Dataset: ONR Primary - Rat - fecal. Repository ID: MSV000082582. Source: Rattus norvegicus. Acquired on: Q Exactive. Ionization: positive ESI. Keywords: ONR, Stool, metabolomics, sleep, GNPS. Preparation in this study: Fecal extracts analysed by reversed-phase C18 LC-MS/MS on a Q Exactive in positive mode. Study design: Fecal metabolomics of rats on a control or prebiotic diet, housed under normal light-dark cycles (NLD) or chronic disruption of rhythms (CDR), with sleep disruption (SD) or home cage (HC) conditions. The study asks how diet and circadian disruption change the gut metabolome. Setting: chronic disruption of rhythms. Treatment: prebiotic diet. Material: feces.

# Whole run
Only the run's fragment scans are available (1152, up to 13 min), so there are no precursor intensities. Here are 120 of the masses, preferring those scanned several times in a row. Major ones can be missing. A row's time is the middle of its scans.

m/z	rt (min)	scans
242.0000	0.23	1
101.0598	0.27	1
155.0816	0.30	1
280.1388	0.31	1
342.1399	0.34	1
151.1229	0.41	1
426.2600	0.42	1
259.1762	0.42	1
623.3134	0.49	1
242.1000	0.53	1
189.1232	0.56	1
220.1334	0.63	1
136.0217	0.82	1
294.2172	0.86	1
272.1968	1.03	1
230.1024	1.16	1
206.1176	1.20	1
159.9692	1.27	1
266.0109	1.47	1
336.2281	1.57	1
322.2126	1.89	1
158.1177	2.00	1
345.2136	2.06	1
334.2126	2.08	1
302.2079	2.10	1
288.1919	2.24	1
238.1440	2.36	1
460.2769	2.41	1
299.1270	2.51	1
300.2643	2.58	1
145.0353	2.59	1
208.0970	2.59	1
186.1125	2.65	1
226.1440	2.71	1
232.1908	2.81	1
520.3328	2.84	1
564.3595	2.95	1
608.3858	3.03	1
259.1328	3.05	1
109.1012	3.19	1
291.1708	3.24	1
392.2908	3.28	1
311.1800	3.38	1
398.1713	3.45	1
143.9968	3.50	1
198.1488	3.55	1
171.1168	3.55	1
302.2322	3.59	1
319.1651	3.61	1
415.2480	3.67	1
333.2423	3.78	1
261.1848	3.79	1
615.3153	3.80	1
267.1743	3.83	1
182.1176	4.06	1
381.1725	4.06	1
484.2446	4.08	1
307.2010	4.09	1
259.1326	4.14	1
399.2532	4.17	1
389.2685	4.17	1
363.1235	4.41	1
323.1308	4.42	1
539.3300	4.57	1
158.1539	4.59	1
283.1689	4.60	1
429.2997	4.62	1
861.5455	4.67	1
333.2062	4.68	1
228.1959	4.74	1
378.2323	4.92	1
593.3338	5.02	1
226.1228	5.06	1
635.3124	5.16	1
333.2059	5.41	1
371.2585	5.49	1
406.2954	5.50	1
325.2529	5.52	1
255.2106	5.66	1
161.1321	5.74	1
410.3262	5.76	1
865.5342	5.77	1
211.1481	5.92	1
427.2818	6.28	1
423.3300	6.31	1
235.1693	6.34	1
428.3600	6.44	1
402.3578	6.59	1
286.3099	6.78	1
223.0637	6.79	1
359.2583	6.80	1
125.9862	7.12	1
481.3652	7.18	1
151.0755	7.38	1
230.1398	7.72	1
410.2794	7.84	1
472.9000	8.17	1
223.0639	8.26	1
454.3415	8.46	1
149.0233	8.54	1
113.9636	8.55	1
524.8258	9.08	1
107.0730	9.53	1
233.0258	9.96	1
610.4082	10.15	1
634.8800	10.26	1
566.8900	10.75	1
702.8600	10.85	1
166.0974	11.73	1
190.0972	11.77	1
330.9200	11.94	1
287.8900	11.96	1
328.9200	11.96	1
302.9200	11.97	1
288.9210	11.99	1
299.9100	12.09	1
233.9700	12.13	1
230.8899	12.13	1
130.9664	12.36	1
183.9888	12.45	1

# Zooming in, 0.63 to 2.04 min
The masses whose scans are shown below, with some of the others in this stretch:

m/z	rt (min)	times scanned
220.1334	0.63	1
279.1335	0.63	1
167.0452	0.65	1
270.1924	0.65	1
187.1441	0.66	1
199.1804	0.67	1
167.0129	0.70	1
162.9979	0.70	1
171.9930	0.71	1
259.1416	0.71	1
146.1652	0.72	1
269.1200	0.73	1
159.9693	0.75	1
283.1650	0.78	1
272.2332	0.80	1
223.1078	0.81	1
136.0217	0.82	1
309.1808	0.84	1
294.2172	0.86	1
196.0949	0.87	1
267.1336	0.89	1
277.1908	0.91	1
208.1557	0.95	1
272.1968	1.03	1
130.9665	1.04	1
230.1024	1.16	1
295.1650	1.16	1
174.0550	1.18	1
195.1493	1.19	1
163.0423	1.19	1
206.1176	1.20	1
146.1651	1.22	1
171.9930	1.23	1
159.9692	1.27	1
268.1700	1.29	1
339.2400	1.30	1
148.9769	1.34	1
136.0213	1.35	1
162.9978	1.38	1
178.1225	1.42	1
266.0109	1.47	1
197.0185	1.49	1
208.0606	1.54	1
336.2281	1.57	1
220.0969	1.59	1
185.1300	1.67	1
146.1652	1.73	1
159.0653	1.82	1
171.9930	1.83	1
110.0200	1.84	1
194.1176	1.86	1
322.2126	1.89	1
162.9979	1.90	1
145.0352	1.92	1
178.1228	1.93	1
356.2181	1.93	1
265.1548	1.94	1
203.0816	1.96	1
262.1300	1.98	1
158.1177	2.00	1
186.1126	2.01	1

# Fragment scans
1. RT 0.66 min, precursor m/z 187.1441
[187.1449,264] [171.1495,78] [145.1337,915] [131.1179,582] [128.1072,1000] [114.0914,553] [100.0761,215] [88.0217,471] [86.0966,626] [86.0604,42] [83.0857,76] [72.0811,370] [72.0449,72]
Level 2: N-(5-acetamidopentyl)acetamide | C9H18N2O2 | [M+H]+ | CC(=O)NCCCCCNC(C)=O.
Assigned peaks: 72.0449 C3H6NO+ | 72.0811 C4H10N+ | 86.0604 C4H8NO+ | 86.0966 C5H12N+ | 100.0761 C5H10NO+ loss of C4H9NO | 114.0914 C6H12NO+ loss of C3H7NO | 128.1072 C7H14NO+ loss of C2H5NO | 131.1179 C6H15N2O+ loss of C3H4O | 145.1337 C7H17N2O+ loss of C2H2O | 187.1449 precursor

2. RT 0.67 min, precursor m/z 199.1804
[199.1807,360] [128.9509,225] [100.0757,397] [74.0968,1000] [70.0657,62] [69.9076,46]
Likely formula C11H22N2O ([M+H]+, ion C11H23N2O+).
Candidates for C11H22N2O [M+H]+, with the chance of each: 3-cyclohexyl-1,1-diethylurea, CCN(CC)C(=O)NC1CCCCC1, p=0.18 | none of these, p=0.82
Assigned peaks: 70.0657 C4H8N+ | 74.0968 C4H12N+ | 100.0757 C5H10NO+ loss of C6H13N | 199.1807 precursor

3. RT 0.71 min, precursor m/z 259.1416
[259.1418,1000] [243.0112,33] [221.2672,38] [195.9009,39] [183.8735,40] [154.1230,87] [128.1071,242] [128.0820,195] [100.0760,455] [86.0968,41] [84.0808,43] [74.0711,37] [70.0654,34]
Tentative composition C13H20N2NaO2+. This ion alone may not settle the call.
Assigned peaks: 70.0654 C4H8N+ | 84.0808 C5H10N+ | 86.0968 C5H12N+ | 100.0760 C5H10NO+ | 128.1071 C7H14NO+ | 154.1230 C9H16NO+ | 259.1418 precursor

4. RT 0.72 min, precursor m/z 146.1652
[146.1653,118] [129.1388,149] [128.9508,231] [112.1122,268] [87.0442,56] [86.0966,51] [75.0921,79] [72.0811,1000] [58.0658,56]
spermidine, C7H19N3, [M+H]+, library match (level 2). SMILES NCCCCNCCCN.
Assigned peaks: 58.0658 C3H8N+ loss of C4H12N2 | 72.0811 C4H10N+ loss of C3H10N2 | 75.0921 C3H11N2+ loss of C4H9N | 129.1388 C7H17N2+ loss of NH3 | 146.1653 precursor

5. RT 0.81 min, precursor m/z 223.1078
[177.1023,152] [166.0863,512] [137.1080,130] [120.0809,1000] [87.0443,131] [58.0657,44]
C11H14N2O3, [M+H]+: Glycyl-L-phenylalanine or an isomer (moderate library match). NCC(=O)NC(Cc1ccccc1)C(=O)O.
Assigned peaks: 58.0657 C3H8N+ | 120.0809 C8H10N+ | 166.0863 C9H12NO2+ loss of C2H3NO | 177.1023 C10H13N2O+ loss of CH2O2

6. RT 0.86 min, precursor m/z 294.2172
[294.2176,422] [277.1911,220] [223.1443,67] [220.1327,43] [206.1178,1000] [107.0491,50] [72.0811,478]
Likely formula C16H27N3O2 ([M+H]+, ion C16H28N3O2+).
Candidates for C16H27N3O2 [M+H]+, with the chance of each: NCCCCNCCCNC(=O)CCc1ccc(O)cc1 (in silico), p=0.19 | NCCCNCCCCNC(=O)CCc1ccc(O)cc1 (in silico), p=0.05 | none of these, p=0.76
Assigned peaks: 72.0811 C4H10N+ | 107.0491 C7H7O+ | 206.1178 C12H16NO2+ loss of C4H12N2 | 220.1327 C13H18NO2+ loss of C3H10N2 | 223.1443 C12H19N2O2+ loss of C4H9N | 277.1911 C16H25N2O2+ loss of NH3 | 294.2176 precursor

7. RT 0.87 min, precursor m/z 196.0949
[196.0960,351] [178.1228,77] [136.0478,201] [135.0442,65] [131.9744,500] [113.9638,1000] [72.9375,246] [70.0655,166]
Likely inorganic or metal-containing ion.

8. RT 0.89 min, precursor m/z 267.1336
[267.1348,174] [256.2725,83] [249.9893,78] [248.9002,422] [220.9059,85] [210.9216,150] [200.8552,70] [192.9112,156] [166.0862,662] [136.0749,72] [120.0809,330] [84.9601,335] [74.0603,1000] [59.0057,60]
[M+H]+ of C13H18N2O4; probably H-Thr-Phe-OH, CC(O)C(N)C(=O)NC(Cc1ccccc1)C(=O)O or a near isomer. This scan alone may not settle the call.
Assigned peaks: 74.0603 C3H8NO+ | 120.0809 C8H10N+ | 136.0749 C8H10NO+ | 166.0862 C9H12NO2+ | 267.1348 precursor

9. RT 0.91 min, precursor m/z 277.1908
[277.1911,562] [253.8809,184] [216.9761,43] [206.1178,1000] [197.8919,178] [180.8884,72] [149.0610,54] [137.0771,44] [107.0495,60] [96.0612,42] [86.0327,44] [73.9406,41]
Comes out with scan 6, and the two masses fit one molecule, C16H27N3O2, as [M+H]+ there and [M+H-NH3]+ here. The ion is then C16H25N2O2+.
Assigned peaks: 107.0495 C7H7O+ | 206.1178 C12H16NO2+ loss of C4H9N | 277.1911 precursor

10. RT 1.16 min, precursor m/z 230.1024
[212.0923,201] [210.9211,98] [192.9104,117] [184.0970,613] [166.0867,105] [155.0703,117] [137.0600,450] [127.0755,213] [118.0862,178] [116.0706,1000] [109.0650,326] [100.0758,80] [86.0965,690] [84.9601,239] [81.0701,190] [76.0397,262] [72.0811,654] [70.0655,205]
A weak lead: FA 8:2;O2 amide of glycine, C10H15NO5, [M+H]+.
Assigned peaks: 70.0655 C4H8N+ | 72.0811 C4H10N+ | 76.0397 C2H6NO2+ | 81.0701 C6H9+ | 86.0965 C5H12N+ | 100.0758 C5H10NO+ | 109.0650 C7H9O+ | 116.0706 C5H10NO2+ | 118.0862 C5H12NO2+ | 127.0755 C7H11O2+ | 137.0600 C8H9O2+ loss of C2H7NO3 | 155.0703 C8H11O3+ loss of C2H5NO2 | 166.0867 C9H12NO2+ loss of CH2O2 + H2O | 184.0970 C9H14NO3+ loss of CH2O2 | 212.0923 C10H14NO4+ loss of H2O

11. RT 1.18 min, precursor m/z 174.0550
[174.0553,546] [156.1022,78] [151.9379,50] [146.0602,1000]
Likely formula C10H7NO2 ([M+H]+, ion C10H8NO2+).
Candidates for C10H7NO2 [M+H]+, with the chance of each: 2-quinolinecarboxylic acid, O=C(O)c1ccc2ccccc2n1, p=0.47 | none of these, p=0.53
Assigned peaks: 146.0602 C9H8NO+ loss of CO | 174.0553 precursor

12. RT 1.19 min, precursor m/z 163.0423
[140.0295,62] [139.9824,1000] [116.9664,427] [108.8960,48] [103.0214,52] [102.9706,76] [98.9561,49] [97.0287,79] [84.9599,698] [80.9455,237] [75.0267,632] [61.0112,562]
Tentative composition C6H11O3S+. Much of the strong signal is not assigned to this ion.

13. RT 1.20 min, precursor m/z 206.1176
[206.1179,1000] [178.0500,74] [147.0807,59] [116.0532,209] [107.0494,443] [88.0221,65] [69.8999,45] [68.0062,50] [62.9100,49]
The ion is C12H16NO2+.
Assigned peaks: 107.0494 C7H7O+ loss of C5H9NO | 147.0807 C10H11O+ loss of C2H5NO | 206.1179 precursor

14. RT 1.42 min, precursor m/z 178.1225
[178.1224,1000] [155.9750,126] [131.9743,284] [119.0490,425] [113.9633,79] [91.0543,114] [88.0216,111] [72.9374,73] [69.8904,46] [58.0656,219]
The ion is C11H16NO+.
Candidates for C11H16NO [M]+, with the chance of each: (2-formylphenyl)methyl-trimethylazanium, C[N+](C)(C)Cc1ccccc1C=O, p=0.29 | (3-formylphenyl)methyl-trimethylazanium, C[N+](C)(C)Cc1cccc(C=O)c1, p=0.23 | trimethyl(phenacyl)azanium, C[N+](C)(C)CC(=O)c1ccccc1, p=0.12 | (4-formylphenyl)methyl-trimethylazanium, C[N+](C)(C)Cc1ccc(C=O)cc1, p=0.04 | none of these, p=0.32
Assigned peaks: 58.0656 C3H8N+ | 91.0543 C7H7+ loss of C4H9NO | 119.0490 C8H7O+ loss of C3H9N | 178.1224 precursor

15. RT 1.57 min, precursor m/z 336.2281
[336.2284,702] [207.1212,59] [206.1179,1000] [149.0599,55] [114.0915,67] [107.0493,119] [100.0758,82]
Likely formula C18H29N3O3 ([M+H]+, ion C18H30N3O3+).
Candidates for C18H29N3O3 [M+H]+, with the chance of each: CC(=O)NCCCCNCCCNC(=O)CCc1ccc(O)cc1 (in silico), p=0.22 | none of these, p=0.78
Assigned peaks: 100.0758 C5H10NO+ | 107.0493 C7H7O+ | 114.0915 C6H12NO+ | 149.0599 C9H9O2+ | 206.1179 C12H16NO2+ | 336.2284 precursor

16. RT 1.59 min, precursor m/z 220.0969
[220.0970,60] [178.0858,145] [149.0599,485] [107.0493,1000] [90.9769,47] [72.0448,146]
The ion is C12H14NO3+.
Assigned peaks: 72.0448 C3H6NO+ | 107.0493 C7H7O+ | 149.0599 C9H9O2+ loss of C3H5NO | 178.0858 C10H12NO2+ loss of C2H2O | 220.0970 precursor

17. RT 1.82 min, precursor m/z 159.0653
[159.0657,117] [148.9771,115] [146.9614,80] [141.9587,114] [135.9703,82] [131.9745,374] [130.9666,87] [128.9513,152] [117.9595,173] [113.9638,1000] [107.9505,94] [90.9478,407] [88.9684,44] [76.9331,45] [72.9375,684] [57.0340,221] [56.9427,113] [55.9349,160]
Tentative composition C7H11O4+. The call may need more than this one scan. Much of the strong signal is not assigned to this ion.

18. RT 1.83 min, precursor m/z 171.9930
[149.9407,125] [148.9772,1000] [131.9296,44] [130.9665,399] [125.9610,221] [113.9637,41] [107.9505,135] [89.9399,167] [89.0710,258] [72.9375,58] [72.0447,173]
Likely inorganic or metal-containing ion.

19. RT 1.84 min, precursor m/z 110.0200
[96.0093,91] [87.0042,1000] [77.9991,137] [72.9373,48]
Likely inorganic or metal-containing ion. This scan alone may not settle the call.

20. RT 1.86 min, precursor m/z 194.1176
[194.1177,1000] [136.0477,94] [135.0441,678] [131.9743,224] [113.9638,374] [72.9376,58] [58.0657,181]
Likely formula C11H16NO2 ([M]+, ion C11H16NO2+).
Candidates for C11H16NO2 [M]+, with the chance of each: (4-carboxyphenyl)methyl-trimethylazanium, C[N+](C)(C)Cc1ccc(C(=O)O)cc1, p=0.35 | none of these, p=0.65
Assigned peaks: 58.0657 C3H8N+ | 135.0441 C8H7O2+ loss of C3H9N | 194.1177 precursor

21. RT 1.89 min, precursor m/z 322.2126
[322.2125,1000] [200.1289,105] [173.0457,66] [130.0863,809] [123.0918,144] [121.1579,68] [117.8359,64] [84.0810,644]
Tentative composition C17H28N3O3+.
Assigned peaks: 84.0810 C5H10N+ | 123.0918 C7H11N2+ | 130.0863 C6H12NO2+ | 200.1289 C10H18NO3+ | 322.2125 precursor

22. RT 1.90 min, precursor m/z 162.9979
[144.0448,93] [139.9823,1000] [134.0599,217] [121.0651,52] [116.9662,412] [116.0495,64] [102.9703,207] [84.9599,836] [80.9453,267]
Likely inorganic or metal-containing ion.

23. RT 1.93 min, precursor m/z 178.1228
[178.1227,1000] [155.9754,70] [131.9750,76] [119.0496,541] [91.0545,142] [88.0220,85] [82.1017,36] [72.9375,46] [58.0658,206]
The ion is C11H16NO+.
Candidates for C11H16NO [M]+, with the chance of each: trimethyl(phenacyl)azanium, C[N+](C)(C)CC(=O)c1ccccc1, p=0.23 | (3-formylphenyl)methyl-trimethylazanium, C[N+](C)(C)Cc1cccc(C=O)c1, p=0.18 | (2-formylphenyl)methyl-trimethylazanium, C[N+](C)(C)Cc1ccccc1C=O, p=0.17 | (4-formylphenyl)methyl-trimethylazanium, C[N+](C)(C)Cc1ccc(C=O)cc1, p=0.04 | none of these, p=0.38
Assigned peaks: 58.0658 C3H8N+ | 91.0545 C7H7+ loss of C4H9NO | 119.0496 C8H7O+ loss of C3H9N | 178.1227 precursor

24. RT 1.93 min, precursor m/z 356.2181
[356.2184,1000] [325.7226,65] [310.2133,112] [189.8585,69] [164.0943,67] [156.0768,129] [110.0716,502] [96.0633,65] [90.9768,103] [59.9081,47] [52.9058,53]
Likely formula C17H29N3O5 ([M+H]+, ion C17H30N3O5+). This scan alone may not settle the call.
Assigned peaks: 110.0716 C5H8N3+ | 156.0768 C6H10N3O2+ | 164.0943 C9H12N2O+• | 310.2133 C16H28N3O3+ loss of CH2O2 | 356.2184 precursor

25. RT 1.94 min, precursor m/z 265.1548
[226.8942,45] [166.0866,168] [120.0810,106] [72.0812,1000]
[M+H]+ of C14H20N2O3; a weak lead is Valylphenylalanine, CC(C)C(N)C(=O)NC(Cc1ccccc1)C(=O)O or something close to it.
Assigned peaks: 72.0812 C4H10N+ | 120.0810 C8H10N+ | 166.0866 C9H12NO2+ loss of C5H9NO

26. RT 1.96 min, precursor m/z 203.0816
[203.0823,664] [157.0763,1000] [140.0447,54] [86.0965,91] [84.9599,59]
Likely formula C11H10N2O2 ([M+H]+, ion C11H11N2O2+).
Assigned peaks: 157.0763 C10H9N2+ loss of CH2O2 | 203.0823 precursor

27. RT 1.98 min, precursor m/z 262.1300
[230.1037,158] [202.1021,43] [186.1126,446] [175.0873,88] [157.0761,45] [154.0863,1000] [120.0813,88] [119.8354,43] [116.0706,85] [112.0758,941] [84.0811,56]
Mass differences fit CH4O to 230.1037. Fragments with one fitting formula: 154.0863 C8H12NO2+, 120.0813 C8H10N+, 116.0706 C5H10NO2+, 112.0758 C6H10NO+, 84.0811 C5H10N+.

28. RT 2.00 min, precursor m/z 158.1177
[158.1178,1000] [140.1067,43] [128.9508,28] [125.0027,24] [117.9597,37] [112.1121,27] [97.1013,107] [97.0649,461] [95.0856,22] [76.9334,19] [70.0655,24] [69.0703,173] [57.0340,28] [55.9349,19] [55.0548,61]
The ion is C8H16NO2+.
Assigned peaks: 55.0548 C4H7+ | 57.0340 C3H5O+ | 69.0703 C5H9+ loss of C3H7NO2 | 70.0655 C4H8N+ loss of C4H8O2 | 95.0856 C7H11+ loss of CH5NO2 | 97.0649 C6H9O+ loss of C2H7NO | 97.1013 C7H13+ loss of CH3NO2 | 112.1121 C7H14N+ loss of CH2O2 | 140.1067 C8H14NO+ loss of H2O | 158.1178 precursor

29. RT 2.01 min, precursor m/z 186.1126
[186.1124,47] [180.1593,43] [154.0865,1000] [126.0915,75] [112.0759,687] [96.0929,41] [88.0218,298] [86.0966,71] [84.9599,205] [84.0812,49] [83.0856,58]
The ion is C9H16NO3+.
Assigned peaks: 83.0856 C6H11+ | 84.0812 C5H10N+ | 86.0966 C5H12N+ | 112.0759 C6H10NO+ loss of C3H6O2 | 126.0915 C7H12NO+ loss of C2H4O2 | 154.0865 C8H12NO2+ loss of CH4O | 186.1124 precursor

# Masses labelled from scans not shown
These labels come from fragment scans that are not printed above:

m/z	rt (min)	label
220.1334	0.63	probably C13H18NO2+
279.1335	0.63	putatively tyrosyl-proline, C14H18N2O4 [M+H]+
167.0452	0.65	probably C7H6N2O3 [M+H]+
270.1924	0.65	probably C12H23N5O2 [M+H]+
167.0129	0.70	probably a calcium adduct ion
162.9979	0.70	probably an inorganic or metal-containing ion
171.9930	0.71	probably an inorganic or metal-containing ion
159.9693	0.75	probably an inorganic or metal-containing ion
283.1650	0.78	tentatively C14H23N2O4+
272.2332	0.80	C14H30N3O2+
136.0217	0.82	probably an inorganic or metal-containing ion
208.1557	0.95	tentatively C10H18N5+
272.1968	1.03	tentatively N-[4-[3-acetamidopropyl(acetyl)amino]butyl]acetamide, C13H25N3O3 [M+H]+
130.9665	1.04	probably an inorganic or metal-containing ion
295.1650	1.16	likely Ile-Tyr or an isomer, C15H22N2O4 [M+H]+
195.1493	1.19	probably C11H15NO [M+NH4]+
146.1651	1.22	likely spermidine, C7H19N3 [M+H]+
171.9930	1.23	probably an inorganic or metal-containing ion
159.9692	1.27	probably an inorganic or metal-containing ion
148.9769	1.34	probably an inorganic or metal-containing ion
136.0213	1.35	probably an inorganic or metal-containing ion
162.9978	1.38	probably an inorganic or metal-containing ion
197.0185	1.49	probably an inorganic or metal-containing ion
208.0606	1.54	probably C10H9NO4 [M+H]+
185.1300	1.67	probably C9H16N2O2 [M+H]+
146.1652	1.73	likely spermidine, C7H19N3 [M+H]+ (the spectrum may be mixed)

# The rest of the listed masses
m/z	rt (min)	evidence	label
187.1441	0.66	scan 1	putatively N-(5-acetamidopentyl)acetamide, C9H18N2O2 [M+H]+
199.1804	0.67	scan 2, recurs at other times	probably C11H22N2O [M+H]+ (perhaps background, or a peak's tail)
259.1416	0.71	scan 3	tentatively C13H20N2NaO2+
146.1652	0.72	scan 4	putatively spermidine, C7H19N3 [M+H]+
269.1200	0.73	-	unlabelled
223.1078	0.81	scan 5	tentatively Glycyl-L-phenylalanine or an isomer, C11H14N2O3 [M+H]+
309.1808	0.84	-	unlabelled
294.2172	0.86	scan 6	probably C16H27N3O2 [M+H]+
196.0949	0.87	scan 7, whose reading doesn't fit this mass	unlabelled
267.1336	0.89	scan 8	likely H-Thr-Phe-OH or an isomer, C13H18N2O4 [M+H]+
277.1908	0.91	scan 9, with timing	probably [M+H-NH3]+ of the molecule that gives 294.2172 (C16H27N3O2)
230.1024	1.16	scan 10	tentatively FA 8:2;O2 amide of glycine, C10H15NO5 [M+H]+
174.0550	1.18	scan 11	probably C10H7NO2 [M+H]+
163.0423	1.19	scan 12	tentatively C6H11O3S+ (the spectrum may be mixed)
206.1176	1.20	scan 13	C12H16NO2+
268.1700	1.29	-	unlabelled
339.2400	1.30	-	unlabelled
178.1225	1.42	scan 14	C11H16NO+
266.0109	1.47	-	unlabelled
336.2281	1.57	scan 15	probably C18H29N3O3 [M+H]+
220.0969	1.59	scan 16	C12H14NO3+
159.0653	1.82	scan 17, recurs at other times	tentatively C7H11O4+ (the spectrum may be mixed) (perhaps background, or a peak's tail)
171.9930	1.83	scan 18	probably an inorganic or metal-containing ion
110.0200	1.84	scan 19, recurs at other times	probably an inorganic or metal-containing ion (perhaps background, or a peak's tail)
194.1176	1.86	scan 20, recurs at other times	probably C11H16NO2 [M]+ (perhaps background, or a peak's tail)
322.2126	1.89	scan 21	tentatively C17H28N3O3+
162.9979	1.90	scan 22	probably an inorganic or metal-containing ion
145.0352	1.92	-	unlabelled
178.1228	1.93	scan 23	C11H16NO+
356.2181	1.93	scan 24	probably C17H29N3O5 [M+H]+
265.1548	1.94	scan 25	tentatively Valylphenylalanine or an isomer, C14H20N2O3 [M+H]+
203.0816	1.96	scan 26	probably C11H10N2O2 [M+H]+
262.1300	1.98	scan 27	unlabelled
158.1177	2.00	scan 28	C8H16NO2+
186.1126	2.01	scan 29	C9H16NO3+

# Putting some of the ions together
- At 0.86 min, 2 masses probably come from one molecule, C16H27N3O2: 294.2172 [M+H]+ and 277.1908 [M+H-NH3]+.